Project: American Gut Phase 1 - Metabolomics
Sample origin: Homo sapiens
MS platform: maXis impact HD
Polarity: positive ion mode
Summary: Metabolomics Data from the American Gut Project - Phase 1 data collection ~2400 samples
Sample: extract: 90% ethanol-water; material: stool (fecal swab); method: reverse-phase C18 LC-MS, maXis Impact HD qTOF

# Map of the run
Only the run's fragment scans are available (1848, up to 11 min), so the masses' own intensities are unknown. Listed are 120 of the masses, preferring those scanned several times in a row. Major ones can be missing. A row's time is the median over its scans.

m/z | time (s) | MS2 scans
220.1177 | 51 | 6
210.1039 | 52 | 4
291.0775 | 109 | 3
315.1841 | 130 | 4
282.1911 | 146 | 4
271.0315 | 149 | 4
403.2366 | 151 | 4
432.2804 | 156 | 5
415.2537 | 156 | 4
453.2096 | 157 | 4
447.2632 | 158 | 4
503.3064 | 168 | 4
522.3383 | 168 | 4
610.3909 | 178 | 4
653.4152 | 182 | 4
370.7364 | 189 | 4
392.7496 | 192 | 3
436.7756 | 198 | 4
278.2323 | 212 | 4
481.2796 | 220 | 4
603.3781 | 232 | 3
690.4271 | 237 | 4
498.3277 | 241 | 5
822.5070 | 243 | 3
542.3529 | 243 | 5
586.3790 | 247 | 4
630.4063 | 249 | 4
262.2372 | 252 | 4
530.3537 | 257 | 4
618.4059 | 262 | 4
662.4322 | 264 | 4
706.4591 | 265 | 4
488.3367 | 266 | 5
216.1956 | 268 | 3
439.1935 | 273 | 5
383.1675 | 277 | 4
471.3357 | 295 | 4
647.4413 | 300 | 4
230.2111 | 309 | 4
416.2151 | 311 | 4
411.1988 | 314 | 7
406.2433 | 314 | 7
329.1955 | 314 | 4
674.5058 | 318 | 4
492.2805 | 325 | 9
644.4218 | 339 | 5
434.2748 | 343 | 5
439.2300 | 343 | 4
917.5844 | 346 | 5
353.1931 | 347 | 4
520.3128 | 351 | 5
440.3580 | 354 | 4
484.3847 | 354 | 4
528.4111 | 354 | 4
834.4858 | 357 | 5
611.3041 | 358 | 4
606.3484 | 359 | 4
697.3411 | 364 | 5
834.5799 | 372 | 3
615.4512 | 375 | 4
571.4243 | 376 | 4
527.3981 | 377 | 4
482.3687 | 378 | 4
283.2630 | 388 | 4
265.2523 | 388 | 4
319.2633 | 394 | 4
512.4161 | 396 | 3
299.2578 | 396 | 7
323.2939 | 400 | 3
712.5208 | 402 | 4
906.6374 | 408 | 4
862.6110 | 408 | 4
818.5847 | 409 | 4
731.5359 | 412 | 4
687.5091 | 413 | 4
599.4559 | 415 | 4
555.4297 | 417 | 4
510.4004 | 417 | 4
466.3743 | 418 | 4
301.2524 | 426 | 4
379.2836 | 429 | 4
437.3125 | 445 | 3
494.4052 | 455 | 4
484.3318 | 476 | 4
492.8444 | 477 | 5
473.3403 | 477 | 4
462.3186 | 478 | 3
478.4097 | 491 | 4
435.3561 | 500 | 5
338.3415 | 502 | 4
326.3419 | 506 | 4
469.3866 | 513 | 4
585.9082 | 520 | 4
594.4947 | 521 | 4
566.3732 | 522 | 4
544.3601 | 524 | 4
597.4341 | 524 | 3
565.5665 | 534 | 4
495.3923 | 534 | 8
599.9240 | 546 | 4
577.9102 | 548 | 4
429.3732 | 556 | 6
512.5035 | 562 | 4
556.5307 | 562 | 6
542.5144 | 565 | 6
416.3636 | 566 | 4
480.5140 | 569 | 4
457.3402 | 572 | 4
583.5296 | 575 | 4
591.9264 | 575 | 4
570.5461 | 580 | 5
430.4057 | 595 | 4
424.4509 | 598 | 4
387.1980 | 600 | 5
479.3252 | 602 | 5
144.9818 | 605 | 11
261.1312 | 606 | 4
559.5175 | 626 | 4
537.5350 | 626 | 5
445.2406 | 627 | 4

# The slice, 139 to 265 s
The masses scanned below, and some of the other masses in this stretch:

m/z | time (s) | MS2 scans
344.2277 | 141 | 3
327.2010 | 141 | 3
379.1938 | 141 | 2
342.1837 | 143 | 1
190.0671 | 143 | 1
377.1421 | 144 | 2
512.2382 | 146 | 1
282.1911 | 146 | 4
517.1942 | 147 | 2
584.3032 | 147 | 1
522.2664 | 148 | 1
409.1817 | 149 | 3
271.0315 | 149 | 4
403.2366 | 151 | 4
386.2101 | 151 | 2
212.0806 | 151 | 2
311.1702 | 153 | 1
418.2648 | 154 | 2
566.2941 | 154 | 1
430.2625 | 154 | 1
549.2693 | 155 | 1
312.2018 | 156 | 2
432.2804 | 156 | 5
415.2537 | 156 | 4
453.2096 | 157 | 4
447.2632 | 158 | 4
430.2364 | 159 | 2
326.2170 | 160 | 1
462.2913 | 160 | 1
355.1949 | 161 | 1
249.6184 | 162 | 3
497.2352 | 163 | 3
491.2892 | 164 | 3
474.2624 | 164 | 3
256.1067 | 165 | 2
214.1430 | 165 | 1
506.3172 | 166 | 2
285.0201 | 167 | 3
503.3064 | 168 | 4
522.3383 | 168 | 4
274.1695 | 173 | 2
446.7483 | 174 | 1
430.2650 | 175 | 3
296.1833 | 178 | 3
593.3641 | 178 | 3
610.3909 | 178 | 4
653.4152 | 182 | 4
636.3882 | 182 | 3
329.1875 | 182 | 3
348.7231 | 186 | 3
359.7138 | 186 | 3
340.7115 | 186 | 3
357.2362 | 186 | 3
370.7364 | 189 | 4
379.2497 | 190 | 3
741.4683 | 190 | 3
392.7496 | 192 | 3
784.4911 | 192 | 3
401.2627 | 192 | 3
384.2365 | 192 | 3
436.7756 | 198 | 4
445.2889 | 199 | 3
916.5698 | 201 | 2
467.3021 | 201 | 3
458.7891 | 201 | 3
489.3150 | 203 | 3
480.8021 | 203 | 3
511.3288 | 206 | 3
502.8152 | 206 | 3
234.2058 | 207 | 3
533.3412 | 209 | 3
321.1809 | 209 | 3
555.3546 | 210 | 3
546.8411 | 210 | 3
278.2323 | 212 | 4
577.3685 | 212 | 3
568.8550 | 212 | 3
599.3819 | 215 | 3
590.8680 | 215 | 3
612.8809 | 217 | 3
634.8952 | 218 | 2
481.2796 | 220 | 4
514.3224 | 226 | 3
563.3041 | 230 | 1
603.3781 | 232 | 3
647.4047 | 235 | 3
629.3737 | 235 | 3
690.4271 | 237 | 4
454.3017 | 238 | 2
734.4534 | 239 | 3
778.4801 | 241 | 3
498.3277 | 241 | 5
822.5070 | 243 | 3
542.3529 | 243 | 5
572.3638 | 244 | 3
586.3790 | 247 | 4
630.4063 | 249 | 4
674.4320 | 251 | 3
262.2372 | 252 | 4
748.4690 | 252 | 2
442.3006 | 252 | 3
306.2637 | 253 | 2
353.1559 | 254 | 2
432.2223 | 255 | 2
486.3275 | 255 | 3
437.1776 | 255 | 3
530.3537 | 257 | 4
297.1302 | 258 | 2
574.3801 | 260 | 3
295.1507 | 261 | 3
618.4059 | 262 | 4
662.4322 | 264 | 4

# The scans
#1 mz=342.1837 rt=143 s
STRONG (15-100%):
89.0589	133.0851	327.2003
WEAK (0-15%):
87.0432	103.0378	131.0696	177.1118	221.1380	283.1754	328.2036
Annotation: Reads as magnesium adduct ion (MgC18H28N3S+). Confidence 0.64.

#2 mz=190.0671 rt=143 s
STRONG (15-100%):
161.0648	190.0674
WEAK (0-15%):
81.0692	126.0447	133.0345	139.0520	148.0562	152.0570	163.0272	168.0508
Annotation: Neutral losses: C2H2O to 148.0562. Formula: undetermined. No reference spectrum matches.

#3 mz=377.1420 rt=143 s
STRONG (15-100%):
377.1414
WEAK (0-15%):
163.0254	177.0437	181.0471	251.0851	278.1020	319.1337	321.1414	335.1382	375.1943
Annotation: Best ion formula, uncertain: C14H26NaO10+. This scan alone may not settle the call. Confidence 0.90.

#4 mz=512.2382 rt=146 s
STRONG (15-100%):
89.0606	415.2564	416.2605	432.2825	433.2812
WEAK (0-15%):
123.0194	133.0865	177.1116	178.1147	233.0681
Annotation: Neutral losses: SO3 to 432.2825. Small ions: 133.0865 C6H13O3+. Formula: undetermined. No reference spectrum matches.

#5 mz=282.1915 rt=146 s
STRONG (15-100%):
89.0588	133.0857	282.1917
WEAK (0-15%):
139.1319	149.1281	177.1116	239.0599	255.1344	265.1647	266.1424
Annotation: Neutral losses: NH3 to 265.1647. Best ion formula, uncertain: C12H28NO6+. Confidence 0.85.

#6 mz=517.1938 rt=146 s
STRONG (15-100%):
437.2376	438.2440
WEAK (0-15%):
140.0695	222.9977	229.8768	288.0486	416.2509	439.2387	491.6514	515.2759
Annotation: Neutral losses: SO3 to 437.2376. Best ion formula, uncertain: C18H38NaO13S+. This ion alone may not settle the call. Confidence 0.54.

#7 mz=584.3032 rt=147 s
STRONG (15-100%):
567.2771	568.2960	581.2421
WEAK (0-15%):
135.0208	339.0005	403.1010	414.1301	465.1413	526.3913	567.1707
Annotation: Neutral losses: NH3 to 567.2771. Formula: undetermined. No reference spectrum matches.

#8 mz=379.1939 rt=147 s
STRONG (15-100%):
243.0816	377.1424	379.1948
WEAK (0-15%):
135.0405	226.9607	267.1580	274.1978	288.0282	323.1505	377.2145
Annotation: Best ion formula, uncertain: C15H32NaO9+. This ion alone may not settle the call.

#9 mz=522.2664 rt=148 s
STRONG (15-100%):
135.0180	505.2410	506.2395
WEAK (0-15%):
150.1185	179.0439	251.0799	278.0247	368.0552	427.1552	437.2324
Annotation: Neutral losses: NH3 to 505.2410. Candidate ion formulas, none certain: C22H40N3O11+, score 0.53. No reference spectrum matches.

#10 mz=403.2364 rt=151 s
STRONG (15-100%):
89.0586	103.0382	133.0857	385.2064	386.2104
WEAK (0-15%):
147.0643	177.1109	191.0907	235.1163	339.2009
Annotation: Reads as magnesium adduct ion (MgC14H36N4O6Na+). Confidence 0.73.

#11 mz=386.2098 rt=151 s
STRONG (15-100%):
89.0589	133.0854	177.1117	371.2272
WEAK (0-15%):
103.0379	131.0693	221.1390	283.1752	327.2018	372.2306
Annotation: Reads as magnesium adduct ion (MgC13H34N2O9+). This scan alone may not settle the call. Confidence 0.67.

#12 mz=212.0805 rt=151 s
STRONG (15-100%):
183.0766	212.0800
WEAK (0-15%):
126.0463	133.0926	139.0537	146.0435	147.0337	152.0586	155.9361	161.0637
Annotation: Best ion formula, uncertain: C12H10N3O+. This scan alone may not settle the call.

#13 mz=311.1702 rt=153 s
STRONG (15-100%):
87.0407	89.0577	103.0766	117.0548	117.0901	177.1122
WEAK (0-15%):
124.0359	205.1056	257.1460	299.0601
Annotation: Likely formula C13H26O8 ([M+H]+, ion C13H27O8+). Confidence 0.78.
Chance of each structure for C13H26O8 [M+H]+:
O=C(O)CCOCCOCCOCCOCCOCCO: 13%
COC(=O)COCCOCCOCCOCCOCCO: 8%
COCCOCCCOC(=O)OCCOCCOCCO: 4%
other: 75%

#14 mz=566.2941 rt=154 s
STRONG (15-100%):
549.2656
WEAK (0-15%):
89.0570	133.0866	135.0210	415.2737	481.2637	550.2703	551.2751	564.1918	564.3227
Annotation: Neutral losses: NH3 to 549.2656. Best ion formula, uncertain: C29H44NO10+. This ion alone may not settle the call. Confidence 0.59.

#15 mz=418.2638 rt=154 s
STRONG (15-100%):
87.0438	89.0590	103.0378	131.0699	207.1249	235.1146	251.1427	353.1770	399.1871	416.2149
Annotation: Small ions: 103.0378 C4H7O3+, 89.0590 C4H9O2+, 87.0438 C4H7O2+. Formula: undetermined. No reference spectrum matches.

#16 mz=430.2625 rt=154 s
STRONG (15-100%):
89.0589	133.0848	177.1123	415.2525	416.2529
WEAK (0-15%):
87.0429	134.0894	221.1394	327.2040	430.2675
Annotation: Small ions: 89.0589 C4H9O2+. Candidate ion formulas, none certain: C22H40NO5S+, score 0.45. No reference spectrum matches.

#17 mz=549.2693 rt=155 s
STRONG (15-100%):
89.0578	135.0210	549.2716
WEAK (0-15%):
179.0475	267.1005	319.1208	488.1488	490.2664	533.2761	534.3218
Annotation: Best ion formula, uncertain: C29H41O10+. This ion alone may not settle the call.

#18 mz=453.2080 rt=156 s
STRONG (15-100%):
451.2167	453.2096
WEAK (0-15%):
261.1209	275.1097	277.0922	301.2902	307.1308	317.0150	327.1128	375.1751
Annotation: Best ion formula, uncertain: C18H38KO10+. This ion alone may not settle the call.

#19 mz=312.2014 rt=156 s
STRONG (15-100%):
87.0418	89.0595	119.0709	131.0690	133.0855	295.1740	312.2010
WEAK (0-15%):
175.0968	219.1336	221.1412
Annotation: Neutral losses: NH3 to 295.1740. Best ion formula, uncertain: C13H30NO7+. This scan alone may not settle the call.

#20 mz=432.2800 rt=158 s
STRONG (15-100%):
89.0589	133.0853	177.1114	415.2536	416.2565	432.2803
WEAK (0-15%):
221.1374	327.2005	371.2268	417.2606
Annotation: Neutral losses: NH3 to 415.2536. Likely Nonaethylene glycol, OCCOCCOCCOCCOCCOCCOCCOCCOCCO (C18H38O10, [M+NH4]+). Confidence 0.87. Likely class: Organooxygen compounds.
Chance of each structure for C18H38O10 [M+NH4]+:
Nonaethylene glycol, OCCOCCOCCOCCOCCOCCOCCOCCOCCO: 87%
other: 13%

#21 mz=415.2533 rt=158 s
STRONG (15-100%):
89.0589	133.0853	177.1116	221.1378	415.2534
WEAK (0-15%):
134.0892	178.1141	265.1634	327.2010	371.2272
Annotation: Elutes with scan 20, and the two masses fit one molecule, C18H38O10, as [M+NH4]+ there and [M+H]+ here. C18H38O10, seen as [M+H]+. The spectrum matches Nonaethylene glycol, OCCOCCOCCOCCOCCOCCOCCOCCOCCO (MSI level 2). (Organic oxygen compounds > Organooxygen compounds)

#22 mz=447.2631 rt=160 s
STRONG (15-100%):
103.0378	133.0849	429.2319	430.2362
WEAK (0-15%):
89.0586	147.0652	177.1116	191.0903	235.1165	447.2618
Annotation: Small ions: 103.0378 C4H7O3+, 89.0586 C4H9O2+. Formula: undetermined. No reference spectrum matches.

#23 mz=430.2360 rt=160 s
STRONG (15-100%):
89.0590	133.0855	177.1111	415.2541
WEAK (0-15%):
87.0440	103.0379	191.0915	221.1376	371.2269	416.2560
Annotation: Small ions: 103.0379 C4H7O3+, 89.0590 C4H9O2+. Formula: undetermined. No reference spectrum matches.

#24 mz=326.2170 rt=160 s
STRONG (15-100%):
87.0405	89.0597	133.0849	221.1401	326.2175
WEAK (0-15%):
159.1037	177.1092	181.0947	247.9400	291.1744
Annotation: Best ion formula, uncertain: C14H32NO7+. This scan alone may not settle the call.

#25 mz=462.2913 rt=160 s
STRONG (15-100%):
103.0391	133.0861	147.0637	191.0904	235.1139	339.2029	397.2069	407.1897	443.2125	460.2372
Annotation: Best ion formula, uncertain: C19H44NO11+. This scan alone may not settle the call. Some main peaks are unassigned, so the spectrum may be mixed.

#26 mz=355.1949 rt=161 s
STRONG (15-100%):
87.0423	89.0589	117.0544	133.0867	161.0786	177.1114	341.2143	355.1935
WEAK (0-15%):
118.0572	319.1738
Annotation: Neutral losses: 2 H2O to 319.1738. Best ion formula, uncertain: C15H31O9+. Confidence 0.57.
Chance of each structure for C15H30O9 [M+H]+:
O=C(O)CCOCCOCCOCCOCCOCCOCCO: 29%
COC(=O)COCCOCCOCCOCCOCCOCCO: 5%
COCC(=O)OCCOCCOCCOCCOCCOCCO: 3%
other: 63%

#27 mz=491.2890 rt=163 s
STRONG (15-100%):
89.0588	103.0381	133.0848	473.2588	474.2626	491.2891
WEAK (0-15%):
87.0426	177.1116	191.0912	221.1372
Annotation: Best ion formula, uncertain: C28H44O5P+. This spectrum alone may not be enough to confirm it.

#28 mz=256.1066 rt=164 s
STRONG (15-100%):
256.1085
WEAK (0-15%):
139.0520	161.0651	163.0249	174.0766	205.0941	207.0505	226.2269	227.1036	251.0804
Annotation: Formula: undetermined. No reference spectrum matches.

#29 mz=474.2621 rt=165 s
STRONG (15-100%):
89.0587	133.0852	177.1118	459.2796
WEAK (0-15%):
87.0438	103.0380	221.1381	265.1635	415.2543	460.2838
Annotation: Small ions: 103.0380 C4H7O3+, 89.0587 C4H9O2+. Formula: undetermined. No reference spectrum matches.

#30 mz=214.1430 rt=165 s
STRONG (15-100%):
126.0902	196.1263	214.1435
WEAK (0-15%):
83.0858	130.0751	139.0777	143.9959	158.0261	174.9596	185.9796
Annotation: Composition C11H20NO3+; not identified further. This scan alone may not settle the call. Confidence 0.93.

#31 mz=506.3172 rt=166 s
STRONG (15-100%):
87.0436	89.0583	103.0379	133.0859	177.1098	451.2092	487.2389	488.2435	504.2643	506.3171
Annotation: Likely formula C21H44O12 ([M+NH4]+, ion C21H48NO12+). Some main peaks are unassigned, so the spectrum may be mixed.

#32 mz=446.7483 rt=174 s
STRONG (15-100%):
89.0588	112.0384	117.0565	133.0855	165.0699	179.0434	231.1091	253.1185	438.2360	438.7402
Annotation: Small ions: 112.0384 C5H6NO2+, 89.0588 C4H9O2+. Formula: undetermined. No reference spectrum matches.

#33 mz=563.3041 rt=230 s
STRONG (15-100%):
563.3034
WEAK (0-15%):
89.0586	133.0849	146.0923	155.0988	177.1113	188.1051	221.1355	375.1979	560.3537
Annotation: Likely formula C25H48O12 ([M+Na]+, ion C25H48NaO12+). This ion alone may not settle the call. Confidence 0.90.

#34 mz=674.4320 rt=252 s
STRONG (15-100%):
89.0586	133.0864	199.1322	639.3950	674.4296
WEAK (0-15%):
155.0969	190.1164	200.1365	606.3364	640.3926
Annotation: Neutral losses: H2O + NH3 to 639.3950. Likely formula C31H60O14 ([M+NH4]+, ion C31H64NO14+). This scan alone may not settle the call. Confidence 0.70.

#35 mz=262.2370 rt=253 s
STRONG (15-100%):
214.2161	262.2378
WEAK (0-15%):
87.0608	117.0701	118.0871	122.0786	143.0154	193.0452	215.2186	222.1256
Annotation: Composition C14H32NO3+; not identified further. This scan alone may not settle the call. Confidence 0.92.

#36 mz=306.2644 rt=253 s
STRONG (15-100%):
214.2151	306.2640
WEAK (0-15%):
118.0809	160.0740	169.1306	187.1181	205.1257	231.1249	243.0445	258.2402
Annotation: Candidate ion formulas, none certain: C16H36NO4+, score 0.09. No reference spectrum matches.

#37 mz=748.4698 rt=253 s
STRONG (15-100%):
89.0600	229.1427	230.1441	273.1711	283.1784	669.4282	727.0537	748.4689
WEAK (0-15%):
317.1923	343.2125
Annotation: Best ion formula, uncertain: C34H70NO16+. This spectrum alone may not be enough to confirm it. Confidence 0.51.

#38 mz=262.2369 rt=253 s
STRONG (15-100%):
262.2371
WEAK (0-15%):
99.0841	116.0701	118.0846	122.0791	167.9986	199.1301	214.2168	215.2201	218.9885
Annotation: Composition C14H32NO3+; not identified further. This scan alone may not settle the call.

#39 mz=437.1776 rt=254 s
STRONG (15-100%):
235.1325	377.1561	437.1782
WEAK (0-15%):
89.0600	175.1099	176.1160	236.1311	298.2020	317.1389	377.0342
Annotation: Neutral losses: C2H4O2 to 377.1561. Best ion formula, uncertain: C20H30NaO9+. Confidence 0.83.

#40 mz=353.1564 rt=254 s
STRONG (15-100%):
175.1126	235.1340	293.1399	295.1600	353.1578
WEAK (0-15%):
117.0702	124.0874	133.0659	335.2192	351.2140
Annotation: Best ion formula, uncertain: C16H26NaO7+. This scan alone may not settle the call.

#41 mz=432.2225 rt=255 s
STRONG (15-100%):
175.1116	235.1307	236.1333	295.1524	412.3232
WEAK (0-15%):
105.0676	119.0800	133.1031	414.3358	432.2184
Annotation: Best ion formula, uncertain: C20H34NO9+. This scan alone may not settle the call.

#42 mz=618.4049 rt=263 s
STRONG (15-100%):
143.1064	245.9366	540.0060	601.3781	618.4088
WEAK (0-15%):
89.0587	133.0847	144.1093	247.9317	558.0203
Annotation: Likely formula C28H56O13 ([M+NH4]+, ion C28H60NO13+). Confidence 0.96.
Chance of each structure for C28H56O13 [M+NH4]+:
CCCCCC(=O)OCCOCCOCCOCCOCCOCCOCCOCCOCCOCCOCCO: 50%
CCC(C)(C)C(=O)OCCOCCOCCOCCOCCOCCOCCOCCOCCOCCOCCO: 10%
other: 40%

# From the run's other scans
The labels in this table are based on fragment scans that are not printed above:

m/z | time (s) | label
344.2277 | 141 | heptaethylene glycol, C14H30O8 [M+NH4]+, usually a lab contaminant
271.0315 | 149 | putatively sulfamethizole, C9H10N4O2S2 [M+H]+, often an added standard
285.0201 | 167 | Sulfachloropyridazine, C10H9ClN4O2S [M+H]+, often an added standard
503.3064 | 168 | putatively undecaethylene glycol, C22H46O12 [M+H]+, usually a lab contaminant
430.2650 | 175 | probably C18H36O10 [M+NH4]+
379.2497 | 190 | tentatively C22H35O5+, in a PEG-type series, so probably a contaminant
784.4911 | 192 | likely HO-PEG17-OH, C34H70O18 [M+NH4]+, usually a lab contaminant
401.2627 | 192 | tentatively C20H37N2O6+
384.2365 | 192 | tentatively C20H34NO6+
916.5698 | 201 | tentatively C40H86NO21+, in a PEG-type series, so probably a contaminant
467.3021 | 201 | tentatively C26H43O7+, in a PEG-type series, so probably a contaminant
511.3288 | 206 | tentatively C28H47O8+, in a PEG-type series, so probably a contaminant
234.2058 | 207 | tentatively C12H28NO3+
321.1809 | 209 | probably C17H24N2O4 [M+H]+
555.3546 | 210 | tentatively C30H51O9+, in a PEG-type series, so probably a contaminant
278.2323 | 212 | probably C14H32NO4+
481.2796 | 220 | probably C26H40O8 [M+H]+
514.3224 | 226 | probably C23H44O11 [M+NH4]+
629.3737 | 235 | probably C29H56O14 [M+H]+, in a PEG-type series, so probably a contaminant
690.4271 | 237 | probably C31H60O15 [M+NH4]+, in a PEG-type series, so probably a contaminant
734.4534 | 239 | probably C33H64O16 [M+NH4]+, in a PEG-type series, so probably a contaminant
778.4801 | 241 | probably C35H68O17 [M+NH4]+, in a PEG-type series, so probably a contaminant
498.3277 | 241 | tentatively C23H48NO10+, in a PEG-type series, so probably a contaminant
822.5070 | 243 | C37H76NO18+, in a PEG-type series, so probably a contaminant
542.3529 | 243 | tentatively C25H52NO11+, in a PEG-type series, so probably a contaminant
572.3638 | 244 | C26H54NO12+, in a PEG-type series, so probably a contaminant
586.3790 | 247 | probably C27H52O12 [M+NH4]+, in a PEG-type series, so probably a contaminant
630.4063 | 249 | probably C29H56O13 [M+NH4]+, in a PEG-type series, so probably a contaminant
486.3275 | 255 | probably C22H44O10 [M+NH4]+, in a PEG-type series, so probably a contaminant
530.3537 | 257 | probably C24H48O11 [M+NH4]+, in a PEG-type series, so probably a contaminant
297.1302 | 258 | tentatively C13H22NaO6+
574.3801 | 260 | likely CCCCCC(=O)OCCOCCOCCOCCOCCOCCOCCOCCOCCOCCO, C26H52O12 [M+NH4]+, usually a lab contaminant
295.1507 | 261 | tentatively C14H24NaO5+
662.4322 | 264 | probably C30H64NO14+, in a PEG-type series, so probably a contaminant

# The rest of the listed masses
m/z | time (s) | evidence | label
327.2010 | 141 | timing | probably [M+H]+ of the molecule that gives 344.2277 (heptaethylene glycol), usually a lab contaminant
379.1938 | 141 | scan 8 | tentatively C15H32NaO9+
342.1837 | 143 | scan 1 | probably a magnesium adduct ion, in a PEG-type series, so probably a contaminant
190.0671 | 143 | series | likely a PEG-type polymer or detergent, in a series 44.026 Da apart in neutral mass
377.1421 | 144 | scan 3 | tentatively C14H26NaO10+
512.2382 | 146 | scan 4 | unknown
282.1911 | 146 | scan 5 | tentatively C12H28NO6+
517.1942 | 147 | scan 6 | tentatively C18H38NaO13S+
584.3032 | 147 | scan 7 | unknown
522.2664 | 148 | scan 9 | unknown
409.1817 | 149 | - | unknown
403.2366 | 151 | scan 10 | probably a magnesium adduct ion
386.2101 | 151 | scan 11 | probably a magnesium adduct ion, in a PEG-type series, so probably a contaminant
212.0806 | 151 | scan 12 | tentatively C12H10N3O+
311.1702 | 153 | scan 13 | probably C13H26O8 [M+H]+
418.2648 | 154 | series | likely a PEG-type polymer or detergent, in a series 44.026 Da apart in neutral mass
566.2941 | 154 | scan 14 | tentatively C29H44NO10+
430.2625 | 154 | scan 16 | unknown
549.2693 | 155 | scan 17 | tentatively C29H41O10+
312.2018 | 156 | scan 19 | tentatively C13H30NO7+
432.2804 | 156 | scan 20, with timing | probably [M+NH4]+ of the molecule that gives 415.2537 (putatively Nonaethylene glycol), usually a lab contaminant
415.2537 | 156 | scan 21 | putatively Nonaethylene glycol, C18H38O10 [M+H]+, usually a lab contaminant
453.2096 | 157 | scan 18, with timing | probably [M+K]+ of the molecule that gives 415.2537 (putatively Nonaethylene glycol), usually a lab contaminant
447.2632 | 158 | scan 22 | unknown
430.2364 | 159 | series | likely a PEG-type polymer or detergent, in a series 44.026 Da apart in neutral mass
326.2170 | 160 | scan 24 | tentatively C14H32NO7+
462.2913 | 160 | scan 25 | tentatively C19H44NO11+ (the spectrum may be mixed), in a PEG-type series, so probably a contaminant
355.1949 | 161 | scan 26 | tentatively C15H31O9+
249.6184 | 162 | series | likely a PEG-type polymer or detergent, in a series 44.026 Da apart in neutral mass
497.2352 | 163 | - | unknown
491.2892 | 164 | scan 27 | tentatively C28H44O5P+
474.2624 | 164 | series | likely a PEG-type polymer or detergent, in a series 44.026 Da apart in neutral mass
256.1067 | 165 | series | likely a PEG-type polymer or detergent, in a series 44.026 Da apart in neutral mass
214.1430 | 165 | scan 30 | probably C11H20NO3+
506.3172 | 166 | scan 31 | probably C21H44O12 [M+NH4]+ (the spectrum may be mixed), in a PEG-type series, so probably a contaminant
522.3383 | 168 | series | likely a PEG-type polymer or detergent, in a series 44.026 Da apart in neutral mass
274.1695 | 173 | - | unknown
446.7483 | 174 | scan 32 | unknown
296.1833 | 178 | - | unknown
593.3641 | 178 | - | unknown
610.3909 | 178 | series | likely a PEG-type polymer or detergent, in a series 44.026 Da apart in neutral mass
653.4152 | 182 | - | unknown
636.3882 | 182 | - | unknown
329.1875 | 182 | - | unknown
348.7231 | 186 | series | likely a PEG-type polymer or detergent, in a series 44.026 Da apart in neutral mass
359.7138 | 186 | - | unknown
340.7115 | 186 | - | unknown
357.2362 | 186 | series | likely a PEG-type polymer or detergent, in a series 44.026 Da apart in neutral mass
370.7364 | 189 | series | likely a PEG-type polymer or detergent, in a series 44.026 Da apart in neutral mass
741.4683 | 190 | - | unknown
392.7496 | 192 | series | likely a PEG-type polymer or detergent, in a series 44.026 Da apart in neutral mass
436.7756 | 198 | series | likely a PEG-type polymer or detergent, in a series 44.026 Da apart in neutral mass
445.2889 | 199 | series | likely a PEG-type polymer or detergent, in a series 44.026 Da apart in neutral mass
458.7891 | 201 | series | likely a PEG-type polymer or detergent, in a series 44.026 Da apart in neutral mass
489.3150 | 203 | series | likely a PEG-type polymer or detergent, in a series 44.026 Da apart in neutral mass
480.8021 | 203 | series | likely a PEG-type polymer or detergent, in a series 44.026 Da apart in neutral mass
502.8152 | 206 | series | likely a PEG-type polymer or detergent, in a series 44.026 Da apart in neutral mass
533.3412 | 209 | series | likely a PEG-type polymer or detergent, in a series 44.026 Da apart in neutral mass
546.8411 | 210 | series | likely a PEG-type polymer or detergent, in a series 44.026 Da apart in neutral mass
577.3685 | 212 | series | likely a PEG-type polymer or detergent, in a series 44.026 Da apart in neutral mass
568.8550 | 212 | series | likely a PEG-type polymer or detergent, in a series 44.026 Da apart in neutral mass
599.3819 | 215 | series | likely a PEG-type polymer or detergent, in a series 44.026 Da apart in neutral mass
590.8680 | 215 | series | likely a PEG-type polymer or detergent, in a series 44.026 Da apart in neutral mass
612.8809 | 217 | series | likely a PEG-type polymer or detergent, in a series 44.026 Da apart in neutral mass
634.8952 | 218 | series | likely a PEG-type polymer or detergent, in a series 44.026 Da apart in neutral mass
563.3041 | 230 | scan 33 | probably C25H48O12 [M+Na]+
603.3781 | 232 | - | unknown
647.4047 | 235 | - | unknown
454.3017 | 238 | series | likely a PEG-type polymer or detergent, in a series 44.026 Da apart in neutral mass
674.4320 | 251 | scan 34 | probably C31H60O14 [M+NH4]+, in a PEG-type series, so probably a contaminant
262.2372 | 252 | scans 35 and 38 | probably C14H32NO3+
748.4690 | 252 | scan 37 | tentatively C34H70NO16+, in a PEG-type series, so probably a contaminant
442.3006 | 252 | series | likely a PEG-type polymer or detergent, in a series 44.026 Da apart in neutral mass
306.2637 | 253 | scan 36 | unknown
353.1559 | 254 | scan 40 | tentatively C16H26NaO7+
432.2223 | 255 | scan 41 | tentatively C20H34NO9+
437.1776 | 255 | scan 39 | tentatively C20H30NaO9+
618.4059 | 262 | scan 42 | probably C28H56O13 [M+NH4]+, in a PEG-type series, so probably a contaminant

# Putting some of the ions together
- At 141 s, 2 masses probably come from one molecule, heptaethylene glycol (C14H30O8), usually a lab contaminant: 344.2277 [M+NH4]+ and 327.2010 [M+H]+.
- At 156 s, 3 masses probably come from one molecule, putatively Nonaethylene glycol (C18H38O10), usually a lab contaminant: 415.2537 [M+H]+, 432.2804 [M+NH4]+ and 453.2096 [M+K]+.